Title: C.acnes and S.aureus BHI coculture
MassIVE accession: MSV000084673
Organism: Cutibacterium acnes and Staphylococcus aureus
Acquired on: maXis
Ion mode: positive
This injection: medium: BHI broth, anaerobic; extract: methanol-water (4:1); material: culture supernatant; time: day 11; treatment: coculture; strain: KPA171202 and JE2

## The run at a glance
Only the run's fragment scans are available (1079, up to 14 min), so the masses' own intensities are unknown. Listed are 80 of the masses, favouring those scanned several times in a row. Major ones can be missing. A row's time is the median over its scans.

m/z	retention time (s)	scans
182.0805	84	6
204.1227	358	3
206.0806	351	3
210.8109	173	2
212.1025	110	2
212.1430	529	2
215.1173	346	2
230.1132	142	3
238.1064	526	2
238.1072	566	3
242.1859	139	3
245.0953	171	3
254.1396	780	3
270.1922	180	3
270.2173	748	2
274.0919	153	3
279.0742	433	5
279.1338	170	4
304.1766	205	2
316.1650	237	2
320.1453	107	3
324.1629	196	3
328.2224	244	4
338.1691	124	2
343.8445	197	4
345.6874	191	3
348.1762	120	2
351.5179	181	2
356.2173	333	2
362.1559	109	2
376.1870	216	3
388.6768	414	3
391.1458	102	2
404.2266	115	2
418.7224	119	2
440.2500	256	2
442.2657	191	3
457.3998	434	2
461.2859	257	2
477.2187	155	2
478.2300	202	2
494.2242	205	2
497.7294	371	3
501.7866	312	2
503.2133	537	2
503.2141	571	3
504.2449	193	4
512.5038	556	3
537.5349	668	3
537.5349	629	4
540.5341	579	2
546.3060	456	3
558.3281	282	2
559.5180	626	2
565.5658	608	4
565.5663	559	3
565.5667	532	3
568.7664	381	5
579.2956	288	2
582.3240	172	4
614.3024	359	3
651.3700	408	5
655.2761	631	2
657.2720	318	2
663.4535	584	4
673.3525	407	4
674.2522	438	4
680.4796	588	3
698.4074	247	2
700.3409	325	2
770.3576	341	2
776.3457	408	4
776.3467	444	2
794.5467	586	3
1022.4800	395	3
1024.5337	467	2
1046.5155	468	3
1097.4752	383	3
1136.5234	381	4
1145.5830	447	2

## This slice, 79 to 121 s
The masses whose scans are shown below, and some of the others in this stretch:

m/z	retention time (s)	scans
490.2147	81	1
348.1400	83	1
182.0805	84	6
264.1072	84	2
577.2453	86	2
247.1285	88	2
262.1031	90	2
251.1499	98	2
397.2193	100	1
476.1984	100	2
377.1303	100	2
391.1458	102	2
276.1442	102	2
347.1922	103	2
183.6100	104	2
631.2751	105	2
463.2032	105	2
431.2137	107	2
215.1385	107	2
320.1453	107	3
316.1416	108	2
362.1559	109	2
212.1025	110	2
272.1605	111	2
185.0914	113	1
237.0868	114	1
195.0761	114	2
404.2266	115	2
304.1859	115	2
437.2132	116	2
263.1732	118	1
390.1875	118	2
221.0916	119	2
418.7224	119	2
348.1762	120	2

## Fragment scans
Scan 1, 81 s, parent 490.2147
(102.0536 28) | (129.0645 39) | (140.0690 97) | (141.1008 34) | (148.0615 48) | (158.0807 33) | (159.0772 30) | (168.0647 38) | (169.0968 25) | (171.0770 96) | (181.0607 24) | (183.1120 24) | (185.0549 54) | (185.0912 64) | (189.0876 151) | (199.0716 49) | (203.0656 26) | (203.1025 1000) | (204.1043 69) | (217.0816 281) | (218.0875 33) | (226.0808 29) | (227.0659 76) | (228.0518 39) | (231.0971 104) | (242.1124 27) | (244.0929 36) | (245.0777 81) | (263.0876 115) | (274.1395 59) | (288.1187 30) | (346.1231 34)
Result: Best ion formula, uncertain: C19H32N5O10+.
Annotated peaks:
- 148.0615 C6H6N5+
- 185.0549 C7H9N2O4+
- 185.0912 C8H13N2O3+
- 203.1025 C8H15N2O4+
- 217.0816 C8H13N2O5+
- 227.0659 C9H11N2O5+
- 231.0971 C9H15N2O5+
- 274.1395 C11H20N3O5+

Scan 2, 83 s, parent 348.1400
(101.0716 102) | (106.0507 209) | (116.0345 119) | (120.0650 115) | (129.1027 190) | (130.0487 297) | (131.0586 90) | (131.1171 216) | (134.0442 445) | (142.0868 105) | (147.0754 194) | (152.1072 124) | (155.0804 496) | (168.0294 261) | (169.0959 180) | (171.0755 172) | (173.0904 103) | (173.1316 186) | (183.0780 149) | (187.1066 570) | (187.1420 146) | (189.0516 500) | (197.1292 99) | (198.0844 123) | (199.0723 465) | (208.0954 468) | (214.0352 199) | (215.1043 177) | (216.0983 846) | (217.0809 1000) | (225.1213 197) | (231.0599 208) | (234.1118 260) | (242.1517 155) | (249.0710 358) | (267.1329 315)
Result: Mass differences fit C5H8O4 to 216.0983. By mass alone: 171.0755 C7H11N2O3+, 147.0754 C5H11N2O3+, 130.0487 C5H8NO3+, 120.0650 C4H10NO3+. Ranked ion formulas (unconfirmed): C13H22N3O8+ 0.28. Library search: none.

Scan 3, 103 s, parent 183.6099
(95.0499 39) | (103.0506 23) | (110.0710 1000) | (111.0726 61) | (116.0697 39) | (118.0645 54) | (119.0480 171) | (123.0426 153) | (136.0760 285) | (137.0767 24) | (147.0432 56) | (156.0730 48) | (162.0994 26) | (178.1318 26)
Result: No confident formula. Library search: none.

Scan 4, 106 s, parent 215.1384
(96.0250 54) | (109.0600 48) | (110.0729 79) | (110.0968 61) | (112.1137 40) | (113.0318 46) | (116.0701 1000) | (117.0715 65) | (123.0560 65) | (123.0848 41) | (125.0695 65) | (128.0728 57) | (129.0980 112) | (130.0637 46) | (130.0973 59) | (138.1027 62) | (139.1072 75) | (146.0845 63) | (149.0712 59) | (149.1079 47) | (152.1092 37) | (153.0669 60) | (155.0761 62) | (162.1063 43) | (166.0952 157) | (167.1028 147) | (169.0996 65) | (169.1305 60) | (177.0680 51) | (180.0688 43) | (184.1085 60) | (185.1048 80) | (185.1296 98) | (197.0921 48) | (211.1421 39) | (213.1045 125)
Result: Ion C10H19N2O3+, likely [M+H]+ of C10H18N2O3; structure open. Class: Carboxylic acids and derivatives.
Annotated peaks:
- 109.0600 C2H9N2O3+
- 110.0968 C7H12N+
- 116.0701 C5H10NO2+ (loss of C5H9NO)
- 125.0695 C6H9N2O+ (loss of C4H10O2)
- 130.0637 C9H8N+
- 149.0712 C8H9N2O+

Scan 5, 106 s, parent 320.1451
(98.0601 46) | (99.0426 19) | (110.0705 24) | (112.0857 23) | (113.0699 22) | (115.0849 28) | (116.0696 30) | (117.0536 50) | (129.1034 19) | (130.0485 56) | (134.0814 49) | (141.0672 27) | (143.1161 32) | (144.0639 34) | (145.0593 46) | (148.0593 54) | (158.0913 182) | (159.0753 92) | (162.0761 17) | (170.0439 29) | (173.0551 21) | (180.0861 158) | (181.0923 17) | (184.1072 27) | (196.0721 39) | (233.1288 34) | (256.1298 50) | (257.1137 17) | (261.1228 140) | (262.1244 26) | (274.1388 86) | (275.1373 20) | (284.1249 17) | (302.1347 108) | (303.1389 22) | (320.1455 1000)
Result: Mass differences fit H2O to 302.1347, CH2O2 to 274.1388, C6H10O5 to 158.0913. By mass alone: 173.0551 C6H9N2O4+, 159.0753 C6H11N2O3+, 158.0913 C6H12N3O2+, 117.0536 C5H9O3+, 116.0696 C5H10NO2+, 113.0699 C5H9N2O+, 112.0857 C5H10N3+, 110.0705 C5H8N3+, 98.0601 C5H8NO+. No confident formula. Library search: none.

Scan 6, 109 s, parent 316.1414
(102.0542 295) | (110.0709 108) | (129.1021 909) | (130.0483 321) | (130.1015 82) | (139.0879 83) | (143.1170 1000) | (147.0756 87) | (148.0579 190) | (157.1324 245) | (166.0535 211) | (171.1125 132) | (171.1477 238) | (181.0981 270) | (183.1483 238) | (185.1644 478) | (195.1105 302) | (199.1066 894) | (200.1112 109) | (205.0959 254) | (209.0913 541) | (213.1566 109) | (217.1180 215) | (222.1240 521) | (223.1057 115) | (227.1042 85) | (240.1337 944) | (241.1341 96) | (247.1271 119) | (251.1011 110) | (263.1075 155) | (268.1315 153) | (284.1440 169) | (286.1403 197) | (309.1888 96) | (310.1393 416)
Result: By mass alone: 147.0756 C5H11N2O3+, 129.1021 C6H13N2O+, 110.0709 C5H8N3+, 102.0542 C4H8NO2+. Ranked ion formulas (unconfirmed): C13H23N3O4P+ 0.12. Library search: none.

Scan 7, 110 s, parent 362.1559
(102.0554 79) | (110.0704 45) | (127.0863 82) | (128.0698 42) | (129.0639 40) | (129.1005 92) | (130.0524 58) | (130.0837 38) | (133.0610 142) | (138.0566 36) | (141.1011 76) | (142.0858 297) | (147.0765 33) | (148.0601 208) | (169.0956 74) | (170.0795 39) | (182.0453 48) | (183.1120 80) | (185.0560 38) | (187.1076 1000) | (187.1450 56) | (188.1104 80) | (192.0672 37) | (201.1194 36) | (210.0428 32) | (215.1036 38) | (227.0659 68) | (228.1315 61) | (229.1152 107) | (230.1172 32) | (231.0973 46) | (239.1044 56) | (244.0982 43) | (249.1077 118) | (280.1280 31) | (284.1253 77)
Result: [M+H]+ of C14H23N3O8; a weak lead is Asp-Val-Glu, CC(C)C(NC(=O)C(N)CC(=O)O)C(=O)NC(CCC(=O)O)C(=O)O or something close to it.
Ranked candidates for C14H23N3O8 [M+H]+:
- Asp-Val-Glu, CC(C)C(NC(=O)C(N)CC(=O)O)C(=O)NC(CCC(=O)O)C(=O)O 0.33
- none of these 0.67
Annotated peaks:
- 102.0554 C4H8NO2+
- 110.0704 C5H8N3+
- 127.0863 C6H11N2O+
- 128.0698 C6H10NO2+
- 133.0610 C4H9N2O3+
- 141.1011 C7H13N2O+
- 142.0858 C7H12NO2+
- 148.0601 C5H10NO4+
- 169.0956 C8H13N2O2+
- 183.1120 C9H15N2O2+
- 187.1076 C8H15N2O3+
- 227.0659 C9H11N2O5+
- 231.0973 C9H15N2O5+
- 249.1077 C9H17N2O6+

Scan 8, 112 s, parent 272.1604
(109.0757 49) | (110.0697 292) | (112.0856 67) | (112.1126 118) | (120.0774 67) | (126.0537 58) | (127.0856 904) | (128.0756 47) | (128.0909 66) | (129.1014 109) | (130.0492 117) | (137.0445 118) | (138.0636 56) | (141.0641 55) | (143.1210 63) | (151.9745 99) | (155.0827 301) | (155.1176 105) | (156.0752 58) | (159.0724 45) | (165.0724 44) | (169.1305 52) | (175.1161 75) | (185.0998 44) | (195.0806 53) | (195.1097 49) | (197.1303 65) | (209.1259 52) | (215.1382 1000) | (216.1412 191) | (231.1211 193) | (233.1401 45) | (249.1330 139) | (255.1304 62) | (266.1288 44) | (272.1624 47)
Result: Ion C12H22N3O4+, likely [M+H]+ of C12H21N3O4; structure open.
Ranked candidates for C12H21N3O4 [M+H]+:
- Gly-Pro-Val, CC(C)C(NC(=O)C1CCCN1C(=O)CN)C(=O)O 0.29
- none of these 0.71
Annotated peaks:
- 109.0757 C6H9N2+
- 112.0856 C5H10N3+
- 126.0537 C6H8NO2+
- 127.0856 C6H11N2O+
- 129.1014 C6H13N2O+
- 130.0492 C5H8NO3+
- 155.1176 C8H15N2O+
- 156.0752 C6H10N3O2+
- 215.1382 C10H19N2O3+ (loss of C2H3NO)
- 272.1624 precursor

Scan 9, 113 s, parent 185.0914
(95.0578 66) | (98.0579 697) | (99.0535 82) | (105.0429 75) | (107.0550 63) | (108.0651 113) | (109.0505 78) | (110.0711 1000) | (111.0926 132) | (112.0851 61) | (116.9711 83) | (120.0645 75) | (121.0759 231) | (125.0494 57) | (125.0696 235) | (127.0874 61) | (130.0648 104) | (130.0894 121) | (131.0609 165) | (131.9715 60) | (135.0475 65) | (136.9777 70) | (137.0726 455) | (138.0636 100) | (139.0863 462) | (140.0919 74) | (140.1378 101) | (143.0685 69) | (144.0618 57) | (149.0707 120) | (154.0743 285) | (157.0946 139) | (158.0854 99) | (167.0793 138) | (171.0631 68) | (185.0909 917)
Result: Best ion formula, uncertain: C8H13N2O3+.

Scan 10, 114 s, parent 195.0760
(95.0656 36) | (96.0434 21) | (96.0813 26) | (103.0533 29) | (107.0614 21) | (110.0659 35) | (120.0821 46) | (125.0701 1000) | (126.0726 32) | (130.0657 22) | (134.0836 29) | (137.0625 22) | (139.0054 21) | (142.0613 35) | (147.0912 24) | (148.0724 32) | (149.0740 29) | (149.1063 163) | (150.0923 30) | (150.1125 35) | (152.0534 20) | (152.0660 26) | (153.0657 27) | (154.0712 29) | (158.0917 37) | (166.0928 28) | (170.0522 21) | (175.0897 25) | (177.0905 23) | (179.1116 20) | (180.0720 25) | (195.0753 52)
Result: Ion C9H11N2O3+, likely [M+H]+ of C9H10N2O3; structure open.
Annotated peaks:
- 125.0701 C6H9N2O+ (loss of C3H2O2)
- 195.0753 precursor

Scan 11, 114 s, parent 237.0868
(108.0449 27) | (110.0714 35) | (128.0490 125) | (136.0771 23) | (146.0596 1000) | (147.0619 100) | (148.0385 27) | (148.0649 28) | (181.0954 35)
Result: Ion C11H13N2O4+, likely [M+H]+ of C11H12N2O4; structure open.
Ranked candidates for C11H12N2O4 [M+H]+:
- 3-(3-hydroxy-2-oxo-2,3-dihydro-1H-indol-3-yl)-alanine, NC(CC1(O)C(=O)Nc2ccccc21)C(=O)O 0.22
- Formylkynurenine, NC(CC(=O)c1ccccc1NC=O)C(=O)O 0.11
- none of these 0.67
Annotated peaks:
- 128.0490 C9H6N+
- 146.0596 C9H8NO+ (loss of C2H5NO3)

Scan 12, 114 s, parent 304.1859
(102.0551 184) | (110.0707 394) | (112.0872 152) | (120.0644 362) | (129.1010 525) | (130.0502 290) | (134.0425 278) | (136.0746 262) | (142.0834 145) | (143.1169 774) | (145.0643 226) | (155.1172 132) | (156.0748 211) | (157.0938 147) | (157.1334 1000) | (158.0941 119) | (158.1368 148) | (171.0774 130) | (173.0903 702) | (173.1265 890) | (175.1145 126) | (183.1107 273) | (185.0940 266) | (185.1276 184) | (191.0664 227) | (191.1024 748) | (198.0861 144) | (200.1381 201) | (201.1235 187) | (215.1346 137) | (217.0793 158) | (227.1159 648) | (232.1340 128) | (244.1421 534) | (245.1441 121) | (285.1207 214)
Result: Best ion formula, uncertain: C13H26N3O5+.
Annotated peaks:
- 102.0551 C4H8NO2+
- 110.0707 C5H8N3+
- 112.0872 C5H10N3+
- 120.0644 C4H10NO3+
- 129.1010 C6H13N2O+
- 130.0502 C5H8NO3+
- 136.0746 C8H10NO+
- 143.1169 C7H15N2O+
- 145.0643 C10H9O+
- 155.1172 C8H15N2O+
- 157.1334 C8H17N2O+
- 171.0774 C10H9N3+•
- 185.0940 C11H11N3+•
- 185.1276 C9H17N2O2+
- 191.0664 C6H11N2O5+
- 191.1024 C7H15N2O4+
- 200.1381 C9H18N3O2+
- 201.1235 C9H17N2O3+

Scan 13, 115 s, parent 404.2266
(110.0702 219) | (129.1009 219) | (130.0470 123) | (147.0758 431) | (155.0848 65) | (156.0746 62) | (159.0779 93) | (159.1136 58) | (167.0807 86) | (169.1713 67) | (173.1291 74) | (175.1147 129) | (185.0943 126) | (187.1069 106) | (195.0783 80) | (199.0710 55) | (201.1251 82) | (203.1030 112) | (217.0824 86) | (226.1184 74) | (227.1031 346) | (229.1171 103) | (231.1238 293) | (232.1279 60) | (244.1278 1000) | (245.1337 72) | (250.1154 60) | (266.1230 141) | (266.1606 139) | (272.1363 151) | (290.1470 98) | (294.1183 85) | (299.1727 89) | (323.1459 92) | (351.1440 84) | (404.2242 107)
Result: By mass alone: 167.0807 C8H11N2O2+, 155.0848 C12H11+, 147.0758 C5H11N2O3+, 110.0702 C5H8N3+. No confident formula. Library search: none.

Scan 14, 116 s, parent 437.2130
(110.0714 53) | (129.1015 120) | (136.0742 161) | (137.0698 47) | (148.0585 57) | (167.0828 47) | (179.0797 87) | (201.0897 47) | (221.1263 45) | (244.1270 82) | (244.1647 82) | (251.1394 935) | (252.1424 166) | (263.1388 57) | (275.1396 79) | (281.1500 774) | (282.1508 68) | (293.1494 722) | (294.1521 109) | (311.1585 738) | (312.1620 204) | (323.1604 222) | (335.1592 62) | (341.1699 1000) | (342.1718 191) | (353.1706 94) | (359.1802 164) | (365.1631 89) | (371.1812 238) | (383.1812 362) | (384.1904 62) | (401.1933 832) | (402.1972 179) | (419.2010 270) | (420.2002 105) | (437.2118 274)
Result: Mass differences fit H2O to 419.2010, 3 H2O to 383.1812. By mass alone: 129.1015 C6H13N2O+. No confident formula. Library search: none.

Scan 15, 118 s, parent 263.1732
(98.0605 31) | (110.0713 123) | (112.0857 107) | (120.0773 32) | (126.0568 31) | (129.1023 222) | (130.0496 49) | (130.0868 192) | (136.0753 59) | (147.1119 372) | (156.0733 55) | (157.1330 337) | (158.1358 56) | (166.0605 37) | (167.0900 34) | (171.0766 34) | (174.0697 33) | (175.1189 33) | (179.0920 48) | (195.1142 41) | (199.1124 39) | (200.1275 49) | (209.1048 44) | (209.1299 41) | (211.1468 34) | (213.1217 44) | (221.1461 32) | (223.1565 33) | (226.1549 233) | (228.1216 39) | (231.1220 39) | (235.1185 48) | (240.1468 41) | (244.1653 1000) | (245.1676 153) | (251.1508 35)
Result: By mass alone: 157.1330 C8H17N2O+, 147.1119 C6H15N2O2+, 136.0753 C8H10NO+, 129.1023 C6H13N2O+. No confident formula. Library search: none.

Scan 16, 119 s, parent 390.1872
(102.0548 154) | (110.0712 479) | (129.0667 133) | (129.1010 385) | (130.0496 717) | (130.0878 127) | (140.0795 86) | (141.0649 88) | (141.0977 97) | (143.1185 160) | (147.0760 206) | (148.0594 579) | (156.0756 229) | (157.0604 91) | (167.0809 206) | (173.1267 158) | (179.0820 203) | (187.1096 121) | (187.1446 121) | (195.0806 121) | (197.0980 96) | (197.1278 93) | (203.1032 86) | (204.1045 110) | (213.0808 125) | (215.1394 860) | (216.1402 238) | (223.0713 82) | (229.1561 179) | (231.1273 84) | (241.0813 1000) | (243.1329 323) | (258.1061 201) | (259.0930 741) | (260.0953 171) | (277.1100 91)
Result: [M+H]+ of C16H27N3O8; a weak lead is Glu-Leu-Glu, CC(C)CC(NC(=O)C(N)CCC(=O)O)C(=O)NC(CCC(=O)O)C(=O)O or something close to it.
Annotated peaks:
- 102.0548 C4H8NO2+
- 110.0712 C5H8N3+
- 129.1010 C6H13N2O+
- 130.0496 C5H8NO3+
- 141.0649 C6H9N2O2+
- 147.0760 C5H11N2O3+
- 148.0594 C5H10NO4+
- 156.0756 C6H10N3O2+
- 157.0604 C6H9N2O3+
- 167.0809 C8H11N2O2+
- 187.1096 C11H13N3+•
- 197.1278 C10H17N2O2+
- 229.1561 C14H19N3+•
- 241.0813 C10H13N2O5+
- 243.1329 C11H19N2O4+
- 258.1061 C10H16N3O5+
- 259.0930 C13H13N3O3+•

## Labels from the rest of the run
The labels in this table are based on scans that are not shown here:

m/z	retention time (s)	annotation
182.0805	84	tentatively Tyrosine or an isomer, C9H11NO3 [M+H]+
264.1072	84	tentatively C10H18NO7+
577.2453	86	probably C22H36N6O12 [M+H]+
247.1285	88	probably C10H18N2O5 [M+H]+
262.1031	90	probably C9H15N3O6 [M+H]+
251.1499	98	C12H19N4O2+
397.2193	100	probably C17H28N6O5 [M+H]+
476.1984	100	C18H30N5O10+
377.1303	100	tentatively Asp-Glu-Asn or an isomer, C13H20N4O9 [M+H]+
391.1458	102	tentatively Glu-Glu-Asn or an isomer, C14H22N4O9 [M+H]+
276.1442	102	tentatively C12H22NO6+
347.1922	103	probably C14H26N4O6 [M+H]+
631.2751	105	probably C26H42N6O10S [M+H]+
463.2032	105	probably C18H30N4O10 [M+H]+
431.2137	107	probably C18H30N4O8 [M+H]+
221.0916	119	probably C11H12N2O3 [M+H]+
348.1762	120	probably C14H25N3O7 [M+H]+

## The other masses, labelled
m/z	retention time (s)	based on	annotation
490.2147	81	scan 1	tentatively C19H32N5O10+
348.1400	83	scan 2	unlabelled
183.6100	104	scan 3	unlabelled
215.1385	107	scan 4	probably C10H18N2O3 [M+H]+
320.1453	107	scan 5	unlabelled
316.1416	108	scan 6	unlabelled
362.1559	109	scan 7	tentatively Asp-Val-Glu or an isomer, C14H23N3O8 [M+H]+
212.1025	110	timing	probably [M+NH4]+ of the molecule that gives 195.0761 (C9H10N2O3)
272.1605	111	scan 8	probably C12H21N3O4 [M+H]+
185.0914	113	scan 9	tentatively C8H13N2O3+
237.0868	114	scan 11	probably C11H12N2O4 [M+H]+
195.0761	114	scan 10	probably C9H10N2O3 [M+H]+
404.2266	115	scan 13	unlabelled
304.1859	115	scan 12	tentatively C13H26N3O5+
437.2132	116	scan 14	unlabelled
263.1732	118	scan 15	unlabelled
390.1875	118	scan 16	tentatively Glu-Leu-Glu or an isomer, C16H27N3O8 [M+H]+
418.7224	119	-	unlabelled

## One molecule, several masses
- At 114 s, 2 masses probably come from one molecule, C9H10N2O3: 195.0761 [M+H]+ and 212.1025 [M+NH4]+.